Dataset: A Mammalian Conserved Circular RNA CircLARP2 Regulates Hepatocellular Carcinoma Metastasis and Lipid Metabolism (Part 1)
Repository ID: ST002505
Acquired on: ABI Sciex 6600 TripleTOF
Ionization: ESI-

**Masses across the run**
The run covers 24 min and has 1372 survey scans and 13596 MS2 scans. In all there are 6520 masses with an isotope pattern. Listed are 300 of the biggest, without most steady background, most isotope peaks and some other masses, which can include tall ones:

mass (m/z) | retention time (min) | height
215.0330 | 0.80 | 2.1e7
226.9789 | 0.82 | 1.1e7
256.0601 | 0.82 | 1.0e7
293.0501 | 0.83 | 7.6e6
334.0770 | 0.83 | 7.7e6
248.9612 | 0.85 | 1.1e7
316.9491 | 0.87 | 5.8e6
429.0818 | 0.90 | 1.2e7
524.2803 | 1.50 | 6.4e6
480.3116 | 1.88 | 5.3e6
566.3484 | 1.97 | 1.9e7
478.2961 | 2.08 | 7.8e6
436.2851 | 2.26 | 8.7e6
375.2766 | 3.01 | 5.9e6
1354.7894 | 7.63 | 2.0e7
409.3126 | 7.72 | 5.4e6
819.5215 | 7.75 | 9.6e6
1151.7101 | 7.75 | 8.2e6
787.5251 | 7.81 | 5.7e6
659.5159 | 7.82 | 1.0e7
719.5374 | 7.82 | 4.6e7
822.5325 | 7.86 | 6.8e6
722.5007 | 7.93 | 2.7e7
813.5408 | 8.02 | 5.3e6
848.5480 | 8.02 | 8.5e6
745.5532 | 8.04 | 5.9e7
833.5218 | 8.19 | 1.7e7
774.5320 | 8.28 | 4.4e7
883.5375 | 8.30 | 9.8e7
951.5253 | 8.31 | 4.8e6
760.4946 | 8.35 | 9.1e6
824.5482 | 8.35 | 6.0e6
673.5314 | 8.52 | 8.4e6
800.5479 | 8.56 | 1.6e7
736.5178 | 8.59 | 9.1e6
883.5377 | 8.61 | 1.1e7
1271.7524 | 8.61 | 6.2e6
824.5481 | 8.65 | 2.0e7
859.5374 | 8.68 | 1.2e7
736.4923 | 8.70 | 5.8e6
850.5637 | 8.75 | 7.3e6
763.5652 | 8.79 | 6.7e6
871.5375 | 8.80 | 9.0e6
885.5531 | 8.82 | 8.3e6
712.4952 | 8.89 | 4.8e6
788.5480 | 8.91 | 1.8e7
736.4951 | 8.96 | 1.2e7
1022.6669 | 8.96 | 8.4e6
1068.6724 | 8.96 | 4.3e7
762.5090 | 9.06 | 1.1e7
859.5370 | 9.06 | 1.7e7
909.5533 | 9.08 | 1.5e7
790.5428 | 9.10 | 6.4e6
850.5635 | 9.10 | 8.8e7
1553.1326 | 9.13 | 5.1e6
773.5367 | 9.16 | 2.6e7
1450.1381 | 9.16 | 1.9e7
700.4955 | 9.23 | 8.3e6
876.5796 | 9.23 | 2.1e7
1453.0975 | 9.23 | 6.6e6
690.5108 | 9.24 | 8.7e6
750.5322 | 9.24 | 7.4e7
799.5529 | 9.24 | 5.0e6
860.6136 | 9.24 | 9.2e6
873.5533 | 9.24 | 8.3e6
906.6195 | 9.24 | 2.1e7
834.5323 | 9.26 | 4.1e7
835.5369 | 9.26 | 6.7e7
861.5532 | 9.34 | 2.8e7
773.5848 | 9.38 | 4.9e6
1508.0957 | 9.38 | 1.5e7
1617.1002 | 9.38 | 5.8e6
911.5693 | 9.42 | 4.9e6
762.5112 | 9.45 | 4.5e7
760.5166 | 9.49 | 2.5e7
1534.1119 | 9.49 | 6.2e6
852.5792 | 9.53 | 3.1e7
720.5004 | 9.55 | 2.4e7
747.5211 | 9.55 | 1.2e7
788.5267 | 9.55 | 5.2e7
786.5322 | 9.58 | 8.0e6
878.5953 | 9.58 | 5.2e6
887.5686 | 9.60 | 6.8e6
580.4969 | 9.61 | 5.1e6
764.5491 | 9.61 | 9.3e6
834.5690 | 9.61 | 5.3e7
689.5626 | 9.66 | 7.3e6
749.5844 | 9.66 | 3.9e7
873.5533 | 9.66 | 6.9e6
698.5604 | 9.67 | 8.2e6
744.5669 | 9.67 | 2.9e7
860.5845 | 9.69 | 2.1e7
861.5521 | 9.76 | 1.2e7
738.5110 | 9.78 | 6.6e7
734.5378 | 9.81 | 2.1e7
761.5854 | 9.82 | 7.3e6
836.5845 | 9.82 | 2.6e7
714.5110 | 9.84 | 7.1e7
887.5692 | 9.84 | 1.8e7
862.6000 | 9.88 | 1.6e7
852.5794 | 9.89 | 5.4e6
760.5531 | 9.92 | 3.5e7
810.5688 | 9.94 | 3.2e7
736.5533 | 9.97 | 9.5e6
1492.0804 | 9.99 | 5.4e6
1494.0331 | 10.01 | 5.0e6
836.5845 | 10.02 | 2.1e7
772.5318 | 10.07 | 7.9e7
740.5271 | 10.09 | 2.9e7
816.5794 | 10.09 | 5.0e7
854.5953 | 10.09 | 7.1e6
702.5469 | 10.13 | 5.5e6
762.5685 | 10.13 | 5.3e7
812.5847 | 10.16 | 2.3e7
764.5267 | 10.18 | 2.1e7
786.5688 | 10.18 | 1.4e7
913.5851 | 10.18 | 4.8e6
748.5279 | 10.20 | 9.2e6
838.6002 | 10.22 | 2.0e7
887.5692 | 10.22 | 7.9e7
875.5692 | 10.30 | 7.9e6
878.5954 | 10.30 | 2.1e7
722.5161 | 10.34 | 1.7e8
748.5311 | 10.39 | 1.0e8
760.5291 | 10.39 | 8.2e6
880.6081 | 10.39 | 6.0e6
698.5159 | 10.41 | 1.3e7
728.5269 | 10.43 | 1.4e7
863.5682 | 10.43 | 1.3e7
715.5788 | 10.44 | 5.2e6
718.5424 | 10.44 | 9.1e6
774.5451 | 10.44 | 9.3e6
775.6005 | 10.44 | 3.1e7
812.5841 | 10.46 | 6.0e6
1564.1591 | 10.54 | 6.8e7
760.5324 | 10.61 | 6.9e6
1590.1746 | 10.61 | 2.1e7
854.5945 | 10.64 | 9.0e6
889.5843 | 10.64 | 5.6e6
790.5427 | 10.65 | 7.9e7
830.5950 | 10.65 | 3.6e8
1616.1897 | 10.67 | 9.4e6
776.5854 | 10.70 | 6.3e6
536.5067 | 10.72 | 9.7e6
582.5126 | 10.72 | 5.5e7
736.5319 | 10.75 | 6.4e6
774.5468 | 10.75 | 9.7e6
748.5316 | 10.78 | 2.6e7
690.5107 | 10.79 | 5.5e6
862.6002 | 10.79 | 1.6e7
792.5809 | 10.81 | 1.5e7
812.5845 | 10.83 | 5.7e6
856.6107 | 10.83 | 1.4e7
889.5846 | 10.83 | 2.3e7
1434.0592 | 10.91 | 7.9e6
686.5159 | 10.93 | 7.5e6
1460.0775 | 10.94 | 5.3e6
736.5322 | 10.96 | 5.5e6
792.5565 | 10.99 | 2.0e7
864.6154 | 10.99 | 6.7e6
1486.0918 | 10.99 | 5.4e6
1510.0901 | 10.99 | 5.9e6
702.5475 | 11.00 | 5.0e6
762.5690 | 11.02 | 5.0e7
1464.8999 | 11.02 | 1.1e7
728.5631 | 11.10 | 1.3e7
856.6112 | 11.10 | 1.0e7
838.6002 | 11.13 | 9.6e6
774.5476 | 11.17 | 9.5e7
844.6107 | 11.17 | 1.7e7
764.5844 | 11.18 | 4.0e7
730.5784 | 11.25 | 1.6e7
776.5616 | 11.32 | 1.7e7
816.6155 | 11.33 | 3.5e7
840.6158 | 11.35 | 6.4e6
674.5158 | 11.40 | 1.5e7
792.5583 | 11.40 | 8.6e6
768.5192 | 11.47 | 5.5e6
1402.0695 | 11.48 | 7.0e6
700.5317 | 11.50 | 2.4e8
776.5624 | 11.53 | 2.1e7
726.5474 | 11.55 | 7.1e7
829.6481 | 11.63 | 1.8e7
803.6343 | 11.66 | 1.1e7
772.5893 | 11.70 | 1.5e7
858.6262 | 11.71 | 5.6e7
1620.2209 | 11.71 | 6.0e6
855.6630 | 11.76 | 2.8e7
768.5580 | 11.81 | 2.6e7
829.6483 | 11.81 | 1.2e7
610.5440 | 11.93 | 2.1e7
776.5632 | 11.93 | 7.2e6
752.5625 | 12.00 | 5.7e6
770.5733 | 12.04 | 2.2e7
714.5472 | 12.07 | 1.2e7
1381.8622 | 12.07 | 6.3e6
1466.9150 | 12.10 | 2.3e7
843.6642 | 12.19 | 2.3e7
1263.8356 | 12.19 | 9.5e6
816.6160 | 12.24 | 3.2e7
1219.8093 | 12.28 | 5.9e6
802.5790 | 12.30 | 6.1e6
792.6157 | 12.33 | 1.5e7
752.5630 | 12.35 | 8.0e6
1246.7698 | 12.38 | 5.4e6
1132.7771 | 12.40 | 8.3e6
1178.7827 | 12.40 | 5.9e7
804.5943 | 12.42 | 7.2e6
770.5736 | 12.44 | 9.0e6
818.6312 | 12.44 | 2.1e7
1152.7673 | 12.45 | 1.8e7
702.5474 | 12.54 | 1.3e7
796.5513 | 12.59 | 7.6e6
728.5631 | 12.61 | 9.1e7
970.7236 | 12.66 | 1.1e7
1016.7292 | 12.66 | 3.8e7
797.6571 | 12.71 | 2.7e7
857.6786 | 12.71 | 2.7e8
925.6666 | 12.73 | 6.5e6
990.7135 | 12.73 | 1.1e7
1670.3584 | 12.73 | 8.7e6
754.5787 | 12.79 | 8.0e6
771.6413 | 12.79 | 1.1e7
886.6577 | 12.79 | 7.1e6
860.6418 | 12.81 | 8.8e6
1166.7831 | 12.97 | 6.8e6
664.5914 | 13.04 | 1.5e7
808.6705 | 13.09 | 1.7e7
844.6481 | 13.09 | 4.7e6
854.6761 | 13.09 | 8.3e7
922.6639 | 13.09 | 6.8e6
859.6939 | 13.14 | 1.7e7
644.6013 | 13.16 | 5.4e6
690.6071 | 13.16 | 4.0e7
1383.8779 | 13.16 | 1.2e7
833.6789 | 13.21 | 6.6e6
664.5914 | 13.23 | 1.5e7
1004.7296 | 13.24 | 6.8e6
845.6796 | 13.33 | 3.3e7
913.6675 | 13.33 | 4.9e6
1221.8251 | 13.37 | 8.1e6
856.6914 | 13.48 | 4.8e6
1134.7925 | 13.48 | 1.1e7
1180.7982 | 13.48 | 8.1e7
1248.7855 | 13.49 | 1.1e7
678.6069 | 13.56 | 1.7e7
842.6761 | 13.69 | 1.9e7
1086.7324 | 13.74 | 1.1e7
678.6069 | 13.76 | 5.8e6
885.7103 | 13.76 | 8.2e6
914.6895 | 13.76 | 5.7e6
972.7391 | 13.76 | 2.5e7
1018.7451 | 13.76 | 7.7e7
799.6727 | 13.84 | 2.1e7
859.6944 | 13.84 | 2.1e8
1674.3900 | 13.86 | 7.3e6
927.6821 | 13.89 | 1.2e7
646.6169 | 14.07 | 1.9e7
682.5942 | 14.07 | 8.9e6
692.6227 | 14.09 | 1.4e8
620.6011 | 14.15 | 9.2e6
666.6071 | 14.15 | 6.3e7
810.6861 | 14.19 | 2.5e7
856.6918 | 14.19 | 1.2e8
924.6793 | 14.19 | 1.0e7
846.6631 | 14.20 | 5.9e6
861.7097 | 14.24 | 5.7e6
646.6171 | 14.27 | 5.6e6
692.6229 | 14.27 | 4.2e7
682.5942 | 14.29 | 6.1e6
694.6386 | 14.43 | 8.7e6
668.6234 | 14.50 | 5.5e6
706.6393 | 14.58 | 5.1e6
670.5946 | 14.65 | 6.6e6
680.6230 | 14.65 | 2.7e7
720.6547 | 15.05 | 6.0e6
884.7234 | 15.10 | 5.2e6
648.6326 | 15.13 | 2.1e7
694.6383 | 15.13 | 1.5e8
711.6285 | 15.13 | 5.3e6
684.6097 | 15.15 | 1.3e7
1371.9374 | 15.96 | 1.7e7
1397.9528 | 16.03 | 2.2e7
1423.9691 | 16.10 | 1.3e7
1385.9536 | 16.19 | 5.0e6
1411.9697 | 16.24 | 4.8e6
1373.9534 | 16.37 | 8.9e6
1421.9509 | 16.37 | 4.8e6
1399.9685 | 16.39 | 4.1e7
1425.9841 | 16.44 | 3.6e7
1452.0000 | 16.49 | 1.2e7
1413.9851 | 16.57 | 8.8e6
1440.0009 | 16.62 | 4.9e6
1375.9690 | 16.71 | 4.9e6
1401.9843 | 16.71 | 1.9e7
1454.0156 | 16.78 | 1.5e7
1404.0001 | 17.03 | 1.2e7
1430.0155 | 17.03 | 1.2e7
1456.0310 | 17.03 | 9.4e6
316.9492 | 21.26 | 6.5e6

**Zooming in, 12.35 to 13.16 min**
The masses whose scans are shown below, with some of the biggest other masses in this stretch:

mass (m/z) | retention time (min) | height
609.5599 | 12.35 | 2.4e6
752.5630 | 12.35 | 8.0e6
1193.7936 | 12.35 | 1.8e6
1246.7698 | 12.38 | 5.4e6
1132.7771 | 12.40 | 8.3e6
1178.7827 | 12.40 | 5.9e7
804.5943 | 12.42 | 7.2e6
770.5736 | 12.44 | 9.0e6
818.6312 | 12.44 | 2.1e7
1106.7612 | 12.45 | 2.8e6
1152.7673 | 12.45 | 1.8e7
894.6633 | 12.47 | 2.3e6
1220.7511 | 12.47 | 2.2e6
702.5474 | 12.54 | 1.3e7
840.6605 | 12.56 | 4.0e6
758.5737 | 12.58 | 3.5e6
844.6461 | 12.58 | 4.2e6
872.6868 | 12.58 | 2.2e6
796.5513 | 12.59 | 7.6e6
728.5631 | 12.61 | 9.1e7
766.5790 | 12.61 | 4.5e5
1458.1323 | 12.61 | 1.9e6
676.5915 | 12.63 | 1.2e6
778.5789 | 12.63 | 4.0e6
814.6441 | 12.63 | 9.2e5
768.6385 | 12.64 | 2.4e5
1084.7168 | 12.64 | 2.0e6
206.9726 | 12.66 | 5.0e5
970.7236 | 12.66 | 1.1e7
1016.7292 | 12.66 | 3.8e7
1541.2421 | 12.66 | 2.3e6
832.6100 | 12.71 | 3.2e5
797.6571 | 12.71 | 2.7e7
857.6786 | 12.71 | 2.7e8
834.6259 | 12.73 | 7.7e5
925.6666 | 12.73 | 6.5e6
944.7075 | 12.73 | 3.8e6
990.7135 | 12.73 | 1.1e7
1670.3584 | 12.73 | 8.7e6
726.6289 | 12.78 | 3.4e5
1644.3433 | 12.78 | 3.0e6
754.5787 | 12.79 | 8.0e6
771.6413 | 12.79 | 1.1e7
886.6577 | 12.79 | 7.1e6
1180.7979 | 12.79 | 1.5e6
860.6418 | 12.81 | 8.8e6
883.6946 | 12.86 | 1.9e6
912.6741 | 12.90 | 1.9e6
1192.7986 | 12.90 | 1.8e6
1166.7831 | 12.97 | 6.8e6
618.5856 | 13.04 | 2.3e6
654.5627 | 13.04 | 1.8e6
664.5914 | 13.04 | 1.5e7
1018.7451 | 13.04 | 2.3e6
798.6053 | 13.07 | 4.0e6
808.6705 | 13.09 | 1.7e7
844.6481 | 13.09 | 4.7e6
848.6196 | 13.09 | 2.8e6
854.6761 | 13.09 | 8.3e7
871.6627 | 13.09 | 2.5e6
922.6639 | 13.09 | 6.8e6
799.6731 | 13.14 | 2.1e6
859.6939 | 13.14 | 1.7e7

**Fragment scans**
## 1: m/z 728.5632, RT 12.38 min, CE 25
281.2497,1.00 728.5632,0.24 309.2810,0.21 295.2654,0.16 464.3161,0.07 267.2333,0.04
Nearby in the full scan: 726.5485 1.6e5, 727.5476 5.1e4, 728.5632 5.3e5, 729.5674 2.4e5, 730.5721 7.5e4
C41H79NO7P-; most likely C41H80NO7P as [M-H]-. No structure assigned. Likely class: Glycerophospholipids.
Fragment ions:
  281.2497 C18H33O2-
  295.2654 C19H35O2-
  309.2810 C20H37O2-
  464.3161 C23H47NO6P-
  728.5632 C41H79NO7P- precursor

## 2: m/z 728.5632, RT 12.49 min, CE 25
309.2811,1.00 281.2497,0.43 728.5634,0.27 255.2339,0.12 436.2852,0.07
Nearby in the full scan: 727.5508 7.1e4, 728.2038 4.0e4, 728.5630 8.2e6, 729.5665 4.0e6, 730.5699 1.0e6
The ion is C41H79NO7P-. Likely class: Glycerophospholipids.
Fragment ions:
  255.2339 C16H31O2-
  281.2497 C18H33O2-
  309.2811 C20H37O2-
  436.2852 C21H43NO6P-
  728.5634 C41H79NO7P- precursor

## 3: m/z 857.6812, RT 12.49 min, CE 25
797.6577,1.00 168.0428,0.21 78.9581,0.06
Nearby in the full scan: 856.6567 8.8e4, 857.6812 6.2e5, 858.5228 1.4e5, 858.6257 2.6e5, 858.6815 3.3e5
Lipid: SM 42:2;O2 (C47H93N2O6P, [M+HCOO]-). Only the total of carbons and double bonds is known.
Fragment ions:
  168.0428 C4H11NO4P-
  797.6577 C46H90N2O6P- loss of C2H4O2

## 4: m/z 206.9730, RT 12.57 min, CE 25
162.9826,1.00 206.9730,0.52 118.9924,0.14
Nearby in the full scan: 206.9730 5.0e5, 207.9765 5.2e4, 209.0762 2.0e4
Reads as inorganic or metal-containing ion.

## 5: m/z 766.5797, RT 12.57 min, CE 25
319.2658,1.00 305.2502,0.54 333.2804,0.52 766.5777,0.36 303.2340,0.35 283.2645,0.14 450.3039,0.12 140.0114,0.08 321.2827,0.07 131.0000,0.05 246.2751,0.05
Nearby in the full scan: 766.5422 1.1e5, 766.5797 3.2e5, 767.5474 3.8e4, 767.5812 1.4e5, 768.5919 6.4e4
C44H81NO7P-; most likely C44H82NO7P as [M-H]-. No structure assigned. Likely class: Glycerophospholipids.
Fragment ions:
  140.0114 C2H7NO4P-
  283.2645 C18H35O2-
  303.2340 C20H31O2-
  305.2502 C20H33O2-
  319.2658 C21H35O2-
  333.2804 C22H37O2-
  766.5777 C44H81NO7P- precursor

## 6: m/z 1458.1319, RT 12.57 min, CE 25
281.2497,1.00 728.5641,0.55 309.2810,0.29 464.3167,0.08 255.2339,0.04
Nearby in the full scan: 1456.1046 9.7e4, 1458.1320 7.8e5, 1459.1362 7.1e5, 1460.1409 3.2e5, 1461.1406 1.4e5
Appears at about the same time as scan 1, and the two masses fit one molecule, C41H80NO7P, as [M-H]- there and [2M-H]- here. So this ion is probably C82H159N2O14P2-.
Fragment ions:
  281.2497 C18H33O2-
  309.2810 C20H37O2-
  464.3167 C23H47NO6P-

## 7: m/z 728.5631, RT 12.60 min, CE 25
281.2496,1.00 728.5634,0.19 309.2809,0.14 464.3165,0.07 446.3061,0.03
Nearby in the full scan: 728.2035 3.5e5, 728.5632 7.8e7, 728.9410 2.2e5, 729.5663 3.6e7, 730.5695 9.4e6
The ion is C41H79NO7P-. Likely class: Glycerophospholipids.
Fragment ions:
  281.2496 C18H33O2-
  309.2809 C20H37O2-
  464.3165 C23H47NO6P-
  728.5634 C41H79NO7P- precursor

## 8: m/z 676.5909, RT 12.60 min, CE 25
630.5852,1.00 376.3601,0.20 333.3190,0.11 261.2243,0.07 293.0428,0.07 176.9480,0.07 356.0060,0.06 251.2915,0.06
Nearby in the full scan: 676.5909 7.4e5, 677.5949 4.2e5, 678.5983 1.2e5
Best ion formula, uncertain: C42H78NO5-. A better scan would help confirm this.
Fragment ions:
  376.3601 C25H46NO-
  630.5852 C41H76NO3- loss of CH2O2

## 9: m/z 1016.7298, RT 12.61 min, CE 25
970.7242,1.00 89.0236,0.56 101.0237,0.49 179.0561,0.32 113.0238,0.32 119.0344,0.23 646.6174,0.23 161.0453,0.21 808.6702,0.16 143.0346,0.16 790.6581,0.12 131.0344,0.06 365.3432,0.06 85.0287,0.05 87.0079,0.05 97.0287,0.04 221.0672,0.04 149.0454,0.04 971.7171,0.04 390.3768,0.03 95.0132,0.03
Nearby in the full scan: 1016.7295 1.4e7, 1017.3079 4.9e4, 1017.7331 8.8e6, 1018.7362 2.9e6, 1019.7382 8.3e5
The ion is C55H102NO15-. Likely class: Sphingolipids.
Fragment ions:
  119.0344 C4H7O4-
  143.0346 C6H7O4-
  161.0453 C6H9O5-
  179.0561 C6H11O6-
  365.3432 C24H45O2-
  646.6174 C42H80NO3-
  790.6581 C48H88NO7-
  808.6702 C48H90NO8-
  970.7242 C54H100NO13- loss of CH2O2

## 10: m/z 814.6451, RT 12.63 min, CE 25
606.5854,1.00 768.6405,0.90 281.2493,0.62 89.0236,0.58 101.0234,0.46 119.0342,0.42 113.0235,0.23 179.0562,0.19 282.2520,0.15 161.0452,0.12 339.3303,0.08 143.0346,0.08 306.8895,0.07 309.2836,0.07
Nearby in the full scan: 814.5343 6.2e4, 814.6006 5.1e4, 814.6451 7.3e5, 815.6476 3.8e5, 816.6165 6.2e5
The ion is C46H88NO10-.
Fragment ions:
  143.0346 C6H7O4-
  161.0452 C6H9O5-
  179.0562 C6H11O6-
  281.2493 C18H33O2-
  606.5854 C39H76NO3-
  768.6405 C45H86NO8- loss of CH2O2

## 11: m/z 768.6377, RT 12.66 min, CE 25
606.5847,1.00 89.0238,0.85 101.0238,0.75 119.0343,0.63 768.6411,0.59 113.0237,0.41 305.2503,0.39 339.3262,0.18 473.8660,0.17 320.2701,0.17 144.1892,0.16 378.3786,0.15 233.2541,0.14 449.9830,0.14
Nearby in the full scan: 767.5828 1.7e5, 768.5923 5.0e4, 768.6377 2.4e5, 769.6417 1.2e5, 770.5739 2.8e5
Appears at about the same time as scan 10, which has this ion among its fragments, so it may be a piece formed before the scan. From this scan alone: [M-H]- of HexCer 39:1;O2, C45H87NO8.
Fragment ions:
  89.0238 C3H5O3-
  101.0238 C4H5O3-
  305.2503 C20H33O2-
  606.5847 C39H76NO3-
  768.6411 C45H86NO8- precursor

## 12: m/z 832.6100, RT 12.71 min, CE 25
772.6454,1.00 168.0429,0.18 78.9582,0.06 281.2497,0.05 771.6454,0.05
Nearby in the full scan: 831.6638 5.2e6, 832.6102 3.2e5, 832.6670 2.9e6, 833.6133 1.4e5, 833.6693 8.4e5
The ion is C45H87NO10P-. A better scan would help confirm this. Much of the strong signal is not assigned to this ion. The spectrum may be mixed.

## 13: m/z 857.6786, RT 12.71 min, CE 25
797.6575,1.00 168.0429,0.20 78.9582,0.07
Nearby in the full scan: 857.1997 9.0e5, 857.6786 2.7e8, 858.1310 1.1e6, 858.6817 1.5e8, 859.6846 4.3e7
[M+HCOO]- of SM 42:2;O2, C47H93N2O6P.
Fragment ions:
  168.0429 C4H11NO4P-
  797.6575 C46H90N2O6P- loss of C2H4O2

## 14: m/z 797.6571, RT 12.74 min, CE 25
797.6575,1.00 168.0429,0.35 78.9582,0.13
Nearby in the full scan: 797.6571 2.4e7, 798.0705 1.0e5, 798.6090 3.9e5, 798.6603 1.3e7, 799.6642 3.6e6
This mass peaks at the same time as that of scan 3, whose fragments include this mass, so it may be a piece formed before the scan. Going by this scan only: C46H90N2O6P-; most likely C46H91N2O6P as [M-H]-. No structure assigned.
Fragment ions:
  168.0429 C4H11NO4P-
  797.6575 C46H90N2O6P- precursor

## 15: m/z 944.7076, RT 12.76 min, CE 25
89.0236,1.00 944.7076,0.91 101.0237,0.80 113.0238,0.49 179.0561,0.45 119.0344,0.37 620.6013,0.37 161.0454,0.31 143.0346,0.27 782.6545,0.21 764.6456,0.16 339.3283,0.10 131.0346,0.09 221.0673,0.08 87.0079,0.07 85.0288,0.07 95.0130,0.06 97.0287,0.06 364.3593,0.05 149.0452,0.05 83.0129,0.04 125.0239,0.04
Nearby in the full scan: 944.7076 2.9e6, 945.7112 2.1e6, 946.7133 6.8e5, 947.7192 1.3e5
The ion is C52H98NO13-.

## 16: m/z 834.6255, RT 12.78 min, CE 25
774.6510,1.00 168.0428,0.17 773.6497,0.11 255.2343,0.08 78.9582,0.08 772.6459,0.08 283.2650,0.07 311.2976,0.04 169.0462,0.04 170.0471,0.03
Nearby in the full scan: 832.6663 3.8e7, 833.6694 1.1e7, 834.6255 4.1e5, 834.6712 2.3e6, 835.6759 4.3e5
Best ion formula, uncertain: C45H89NO10P-. The spectrum may be mixed.

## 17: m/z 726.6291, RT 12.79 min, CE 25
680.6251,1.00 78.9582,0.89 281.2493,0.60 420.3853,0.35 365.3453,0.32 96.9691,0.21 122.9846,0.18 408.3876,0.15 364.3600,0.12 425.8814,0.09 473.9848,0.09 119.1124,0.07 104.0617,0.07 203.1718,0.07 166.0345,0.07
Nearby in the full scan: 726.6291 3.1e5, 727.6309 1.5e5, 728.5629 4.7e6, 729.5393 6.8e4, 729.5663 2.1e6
The ion is C43H84NO7-.

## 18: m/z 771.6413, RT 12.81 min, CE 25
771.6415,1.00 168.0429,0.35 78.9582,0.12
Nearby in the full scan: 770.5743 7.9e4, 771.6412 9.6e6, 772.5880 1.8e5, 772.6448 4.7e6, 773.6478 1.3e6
Likely the lipid SM 39:1;O2 (C44H89N2O6P, [M-H]-).
Fragment ions:
  168.0429 C4H11NO4P-
  771.6415 C44H88N2O6P- precursor

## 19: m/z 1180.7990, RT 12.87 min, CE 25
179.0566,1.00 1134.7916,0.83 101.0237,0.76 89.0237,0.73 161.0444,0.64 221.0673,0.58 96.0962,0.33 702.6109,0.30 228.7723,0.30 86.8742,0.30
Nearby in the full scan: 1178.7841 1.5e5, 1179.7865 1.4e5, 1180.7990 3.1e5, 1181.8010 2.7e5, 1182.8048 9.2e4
The ion is C61H114NO20-. Likely class: Sphingolipids.
Fragment ions:
  89.0237 C3H5O3-
  179.0566 C6H11O6-
  221.0673 C8H13O7-
  1134.7916 C60H112NO18- loss of CH2O2

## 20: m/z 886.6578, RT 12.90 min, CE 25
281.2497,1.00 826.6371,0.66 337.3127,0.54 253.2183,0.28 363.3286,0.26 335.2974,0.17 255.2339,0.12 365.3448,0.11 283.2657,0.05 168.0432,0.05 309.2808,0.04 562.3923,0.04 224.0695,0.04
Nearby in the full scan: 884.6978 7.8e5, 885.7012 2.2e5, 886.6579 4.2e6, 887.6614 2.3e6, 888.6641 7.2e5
[M+HCOO]- of PC 18:1_22:1, C48H92NO8P (rule-based lipid annotation).
Fragment ions:
  168.0432 C4H11NO4P-
  253.2183 C16H29O2-
  255.2339 C16H31O2-
  281.2497 C18H33O2-
  283.2657 C18H35O2-
  309.2808 C20H37O2-
  335.2974 C22H39O2-
  337.3127 C22H41O2-
  363.3286 C24H43O2-
  365.3448 C24H45O2-
  826.6371 C47H89NO8P- loss of C2H4O2

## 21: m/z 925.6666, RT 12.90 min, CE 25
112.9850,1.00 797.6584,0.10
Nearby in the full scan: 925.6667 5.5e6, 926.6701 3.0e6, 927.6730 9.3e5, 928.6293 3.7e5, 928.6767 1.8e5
This mass peaks at the same time as that of scan 3, and the two masses fit one molecule, C47H93N2O6P, as [M+HCOO]- there and [M+HCOO+HCOONa]- here. So this ion is probably C49H95N2NaO10P-.

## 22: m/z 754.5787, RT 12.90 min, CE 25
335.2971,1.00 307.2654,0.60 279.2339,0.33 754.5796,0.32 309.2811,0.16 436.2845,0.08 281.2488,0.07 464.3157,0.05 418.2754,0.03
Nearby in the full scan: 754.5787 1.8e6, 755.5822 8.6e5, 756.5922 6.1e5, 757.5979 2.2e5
The ion is C43H81NO7P-. Likely class: Glycerophospholipids.
Fragment ions:
  279.2339 C18H31O2-
  281.2488 C18H33O2-
  307.2654 C20H35O2-
  309.2811 C20H37O2-
  335.2971 C22H39O2-
  436.2845 C21H43NO6P-
  464.3157 C23H47NO6P-
  754.5796 C43H81NO7P- precursor

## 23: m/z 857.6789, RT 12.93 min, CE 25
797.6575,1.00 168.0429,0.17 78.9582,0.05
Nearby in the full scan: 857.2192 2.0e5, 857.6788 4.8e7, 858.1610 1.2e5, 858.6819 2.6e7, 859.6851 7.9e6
[M+HCOO]- of SM 42:2;O2, C47H93N2O6P.
Fragment ions:
  168.0429 C4H11NO4P-
  797.6575 C46H90N2O6P- loss of C2H4O2

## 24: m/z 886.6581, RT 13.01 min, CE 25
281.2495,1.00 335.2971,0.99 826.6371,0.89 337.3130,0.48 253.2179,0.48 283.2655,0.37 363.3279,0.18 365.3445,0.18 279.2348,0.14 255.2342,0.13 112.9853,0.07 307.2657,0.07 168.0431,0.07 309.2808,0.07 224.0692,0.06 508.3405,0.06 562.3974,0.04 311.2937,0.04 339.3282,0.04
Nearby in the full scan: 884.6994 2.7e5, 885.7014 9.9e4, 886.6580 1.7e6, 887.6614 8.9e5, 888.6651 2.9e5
phosphatidylcholine; PC 40:2; C48H92NO8P; [M+HCOO]-.
Fragment ions:
  168.0431 C4H11NO4P-
  224.0692 C7H15NO5P-
  253.2179 C16H29O2-
  255.2342 C16H31O2-
  279.2348 C18H31O2-
  281.2495 C18H33O2-
  283.2655 C18H35O2-
  307.2657 C20H35O2-
  309.2808 C20H37O2-
  335.2971 C22H39O2-
  337.3130 C22H41O2-
  363.3279 C24H43O2-
  365.3445 C24H45O2-
  826.6371 C47H89NO8P- loss of C2H4O2

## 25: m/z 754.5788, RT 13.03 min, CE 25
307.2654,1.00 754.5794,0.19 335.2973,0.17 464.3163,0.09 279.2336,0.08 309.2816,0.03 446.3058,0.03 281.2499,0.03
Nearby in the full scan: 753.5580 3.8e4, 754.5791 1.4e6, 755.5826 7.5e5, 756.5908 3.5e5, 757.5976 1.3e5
The ion is C43H81NO7P-. Likely class: Glycerophospholipids.
Fragment ions:
  279.2336 C18H31O2-
  307.2654 C20H35O2-
  335.2973 C22H39O2-
  464.3163 C23H47NO6P-
  754.5794 C43H81NO7P- precursor

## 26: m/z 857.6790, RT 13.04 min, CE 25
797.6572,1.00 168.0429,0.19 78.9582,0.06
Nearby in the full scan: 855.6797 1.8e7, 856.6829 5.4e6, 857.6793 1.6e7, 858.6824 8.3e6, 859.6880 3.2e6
SM 42:2;O2, C47H93N2O6P, [M+HCOO]-; sphingomyelin by its class-specific fragments. Only the total of carbons and double bonds is known.
Fragment ions:
  168.0429 C4H11NO4P-
  797.6572 C46H90N2O6P- loss of C2H4O2

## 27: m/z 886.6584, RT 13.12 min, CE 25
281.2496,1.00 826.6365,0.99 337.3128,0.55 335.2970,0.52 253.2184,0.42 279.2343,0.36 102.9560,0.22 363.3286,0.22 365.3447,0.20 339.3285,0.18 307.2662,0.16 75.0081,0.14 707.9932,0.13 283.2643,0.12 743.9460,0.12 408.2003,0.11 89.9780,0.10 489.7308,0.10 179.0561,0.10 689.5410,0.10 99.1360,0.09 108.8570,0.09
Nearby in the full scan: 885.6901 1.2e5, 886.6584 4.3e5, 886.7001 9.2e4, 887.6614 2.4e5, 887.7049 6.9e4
Lipid: PC 40:2 (C48H92NO8P, [M+HCOO]-). Sum composition; the individual chains are not resolved.
Fragment ions:
  75.0081 C2H3O3-
  179.0561 C6H11O6-
  253.2184 C16H29O2-
  279.2343 C18H31O2-
  281.2496 C18H33O2-
  283.2643 C18H35O2-
  307.2662 C20H35O2-
  335.2970 C22H39O2-
  337.3128 C22H41O2-
  339.3285 C22H43O2-
  363.3286 C24H43O2-
  365.3447 C24H45O2-
  826.6365 C47H89NO8P- loss of C2H4O2

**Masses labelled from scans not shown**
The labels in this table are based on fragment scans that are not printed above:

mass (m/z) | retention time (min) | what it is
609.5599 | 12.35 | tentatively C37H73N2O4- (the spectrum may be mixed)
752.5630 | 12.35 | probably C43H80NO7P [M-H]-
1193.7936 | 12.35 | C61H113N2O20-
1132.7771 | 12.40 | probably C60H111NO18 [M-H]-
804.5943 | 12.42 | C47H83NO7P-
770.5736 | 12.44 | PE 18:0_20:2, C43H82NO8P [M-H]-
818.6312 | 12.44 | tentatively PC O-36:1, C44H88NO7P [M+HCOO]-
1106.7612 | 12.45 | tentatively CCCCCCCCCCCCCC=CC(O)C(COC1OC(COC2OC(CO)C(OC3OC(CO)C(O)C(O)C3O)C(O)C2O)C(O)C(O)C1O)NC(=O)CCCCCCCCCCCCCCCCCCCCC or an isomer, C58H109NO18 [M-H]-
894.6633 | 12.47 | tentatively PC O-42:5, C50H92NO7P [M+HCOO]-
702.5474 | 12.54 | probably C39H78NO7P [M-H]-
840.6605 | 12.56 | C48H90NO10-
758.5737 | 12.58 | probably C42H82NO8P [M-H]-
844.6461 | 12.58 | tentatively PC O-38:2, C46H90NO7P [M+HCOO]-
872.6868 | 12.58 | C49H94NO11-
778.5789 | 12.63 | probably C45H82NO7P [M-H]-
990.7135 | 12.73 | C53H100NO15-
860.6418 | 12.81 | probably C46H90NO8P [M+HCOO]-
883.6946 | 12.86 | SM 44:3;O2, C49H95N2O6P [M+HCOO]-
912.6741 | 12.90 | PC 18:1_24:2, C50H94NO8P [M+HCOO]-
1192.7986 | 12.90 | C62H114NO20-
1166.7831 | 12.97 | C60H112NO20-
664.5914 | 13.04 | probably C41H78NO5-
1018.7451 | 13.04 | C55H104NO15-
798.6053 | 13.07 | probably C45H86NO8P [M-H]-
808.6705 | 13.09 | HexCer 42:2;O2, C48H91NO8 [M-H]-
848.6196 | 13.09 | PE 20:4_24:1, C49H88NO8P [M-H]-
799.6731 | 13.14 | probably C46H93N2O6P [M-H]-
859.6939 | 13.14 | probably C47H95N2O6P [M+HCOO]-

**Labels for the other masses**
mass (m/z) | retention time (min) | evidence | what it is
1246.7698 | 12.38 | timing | probably [M+CF3COO]- of the molecule that gives 1132.7771 (C60H111NO18)
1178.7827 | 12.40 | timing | probably [M+HCOO]- of the molecule that gives 1132.7771 (C60H111NO18)
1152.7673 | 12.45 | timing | probably [M+HCOO]- of the molecule that gives 1106.7612 (C58H109NO18)
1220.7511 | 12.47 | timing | probably [M+CF3COO]- of the molecule that gives 1106.7612 (C58H109NO18)
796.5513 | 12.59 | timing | probably [M-H+HCOONa]- of the molecule that gives 728.5631 (C41H80NO7P)
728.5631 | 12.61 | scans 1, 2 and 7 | probably C41H80NO7P [M-H]-
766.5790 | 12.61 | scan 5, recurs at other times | probably C44H82NO7P [M-H]- (perhaps background, or a peak's tail)
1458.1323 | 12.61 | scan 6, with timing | probably [2M-H]- of the molecule that gives 728.5631 (C41H80NO7P)
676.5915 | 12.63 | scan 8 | tentatively C42H78NO5-
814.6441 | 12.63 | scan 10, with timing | probably [M+HCOO]- of the molecule that gives 768.6385 (HexCer 39:1;O2)
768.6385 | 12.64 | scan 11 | HexCer 39:1;O2, C45H87NO8 [M-H]-
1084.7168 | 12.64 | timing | probably [M+HCOO+HCOONa]- of the molecule that gives 1016.7292 (C54H101NO13)
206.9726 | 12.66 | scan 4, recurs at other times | probably an inorganic or metal-containing ion (perhaps background, or a peak's tail)
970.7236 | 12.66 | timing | probably [M-H]- of the molecule that gives 1016.7292 (C54H101NO13)
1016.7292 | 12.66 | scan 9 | C55H102NO15-, which with 970.7236 and 1084.7168 fits [M+HCOO]- of C54H101NO13
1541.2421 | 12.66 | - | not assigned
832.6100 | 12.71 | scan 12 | probably C45H87NO10P- (the spectrum may be mixed)
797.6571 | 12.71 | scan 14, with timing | C46H90N2O6P-, probably an in-source fragment of the molecule that gives 857.6786 (SM 42:2;O2)
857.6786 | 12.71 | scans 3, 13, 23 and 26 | SM 42:2;O2, C47H93N2O6P [M+HCOO]-
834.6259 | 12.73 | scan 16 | tentatively C45H89NO10P- (the spectrum may be mixed)
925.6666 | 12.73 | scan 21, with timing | probably [M+HCOO+HCOONa]- of the molecule that gives 857.6786 (SM 42:2;O2)
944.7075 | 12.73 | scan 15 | probably C52H98NO13-
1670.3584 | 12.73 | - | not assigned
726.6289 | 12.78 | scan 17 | probably C43H84NO7-
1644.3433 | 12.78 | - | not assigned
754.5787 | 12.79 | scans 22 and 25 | C43H81NO7P-
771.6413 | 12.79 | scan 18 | likely SM 39:1;O2, C44H89N2O6P [M-H]-
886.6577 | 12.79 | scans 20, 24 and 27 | PC 18:1_22:1, C48H92NO8P [M+HCOO]-
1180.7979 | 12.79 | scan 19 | C61H114NO20-
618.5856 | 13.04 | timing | probably [M-H]- of the molecule that gives 664.5914 (C40H77NO3)
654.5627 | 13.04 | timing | probably [M+Cl]- of the molecule that gives 664.5914 (C40H77NO3)
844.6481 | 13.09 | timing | probably [M+Cl]- of the molecule that gives 808.6705 (HexCer 42:2;O2)
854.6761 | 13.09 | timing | probably [M+HCOO]- of the molecule that gives 808.6705 (HexCer 42:2;O2)
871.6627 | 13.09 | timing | probably [M+NO3]- of the molecule that gives 808.6705 (HexCer 42:2;O2)
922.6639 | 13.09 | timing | probably [M+CF3COO]- of the molecule that gives 808.6705 (HexCer 42:2;O2)

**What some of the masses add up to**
- At 12.40 min, 3 masses probably come from one molecule, C60H111NO18: 1132.7771 [M-H]-, 1178.7827 [M+HCOO]- and 1246.7698 [M+CF3COO]-.
- At 12.45 min, 3 masses probably come from one molecule, tentatively CCCCCCCCCCCCCC=CC(O)C(COC1OC(COC2OC(CO)C(OC3OC(CO)C(O)C(O)C3O)C(O)C2O)C(O)C(O)C1O)NC(=O)CCCCCCCCCCCCCCCCCCCCC or an isomer (C58H109NO18): 1106.7612 [M-H]-, 1152.7673 [M+HCOO]- and 1220.7511 [M+CF3COO]-.
- At 12.61 min, 3 masses probably come from one molecule, C41H80NO7P: 728.5631 [M-H]-, 796.5513 [M-H+HCOONa]- and 1458.1323 [2M-H]-.
- At 12.64 min, 2 masses probably come from one molecule, HexCer 39:1;O2 (C45H87NO8): 768.6385 [M-H]- and 814.6441 [M+HCOO]-.
- At 12.66 min, 3 masses probably come from one molecule, C54H101NO13: 1016.7292 [M+HCOO]-, 970.7236 [M-H]- and 1084.7168 [M+HCOO+HCOONa]-.
- At 12.71 min, 3 masses probably come from one molecule, SM 42:2;O2 (C47H93N2O6P): 857.6786 [M+HCOO]-, 925.6666 [M+HCOO+HCOONa]- and 797.6571 fragment.
- At 13.04 min, 3 masses probably come from one molecule, C40H77NO3: 664.5914 [M+HCOO]-, 618.5856 [M-H]- and 654.5627 [M+Cl]-.
- At 13.09 min, 5 masses probably come from one molecule, HexCer 42:2;O2 (C48H91NO8): 808.6705 [M-H]-, 854.6761 [M+HCOO]-, 844.6481 [M+Cl]-, 871.6627 [M+NO3]- and 922.6639 [M+CF3COO]-.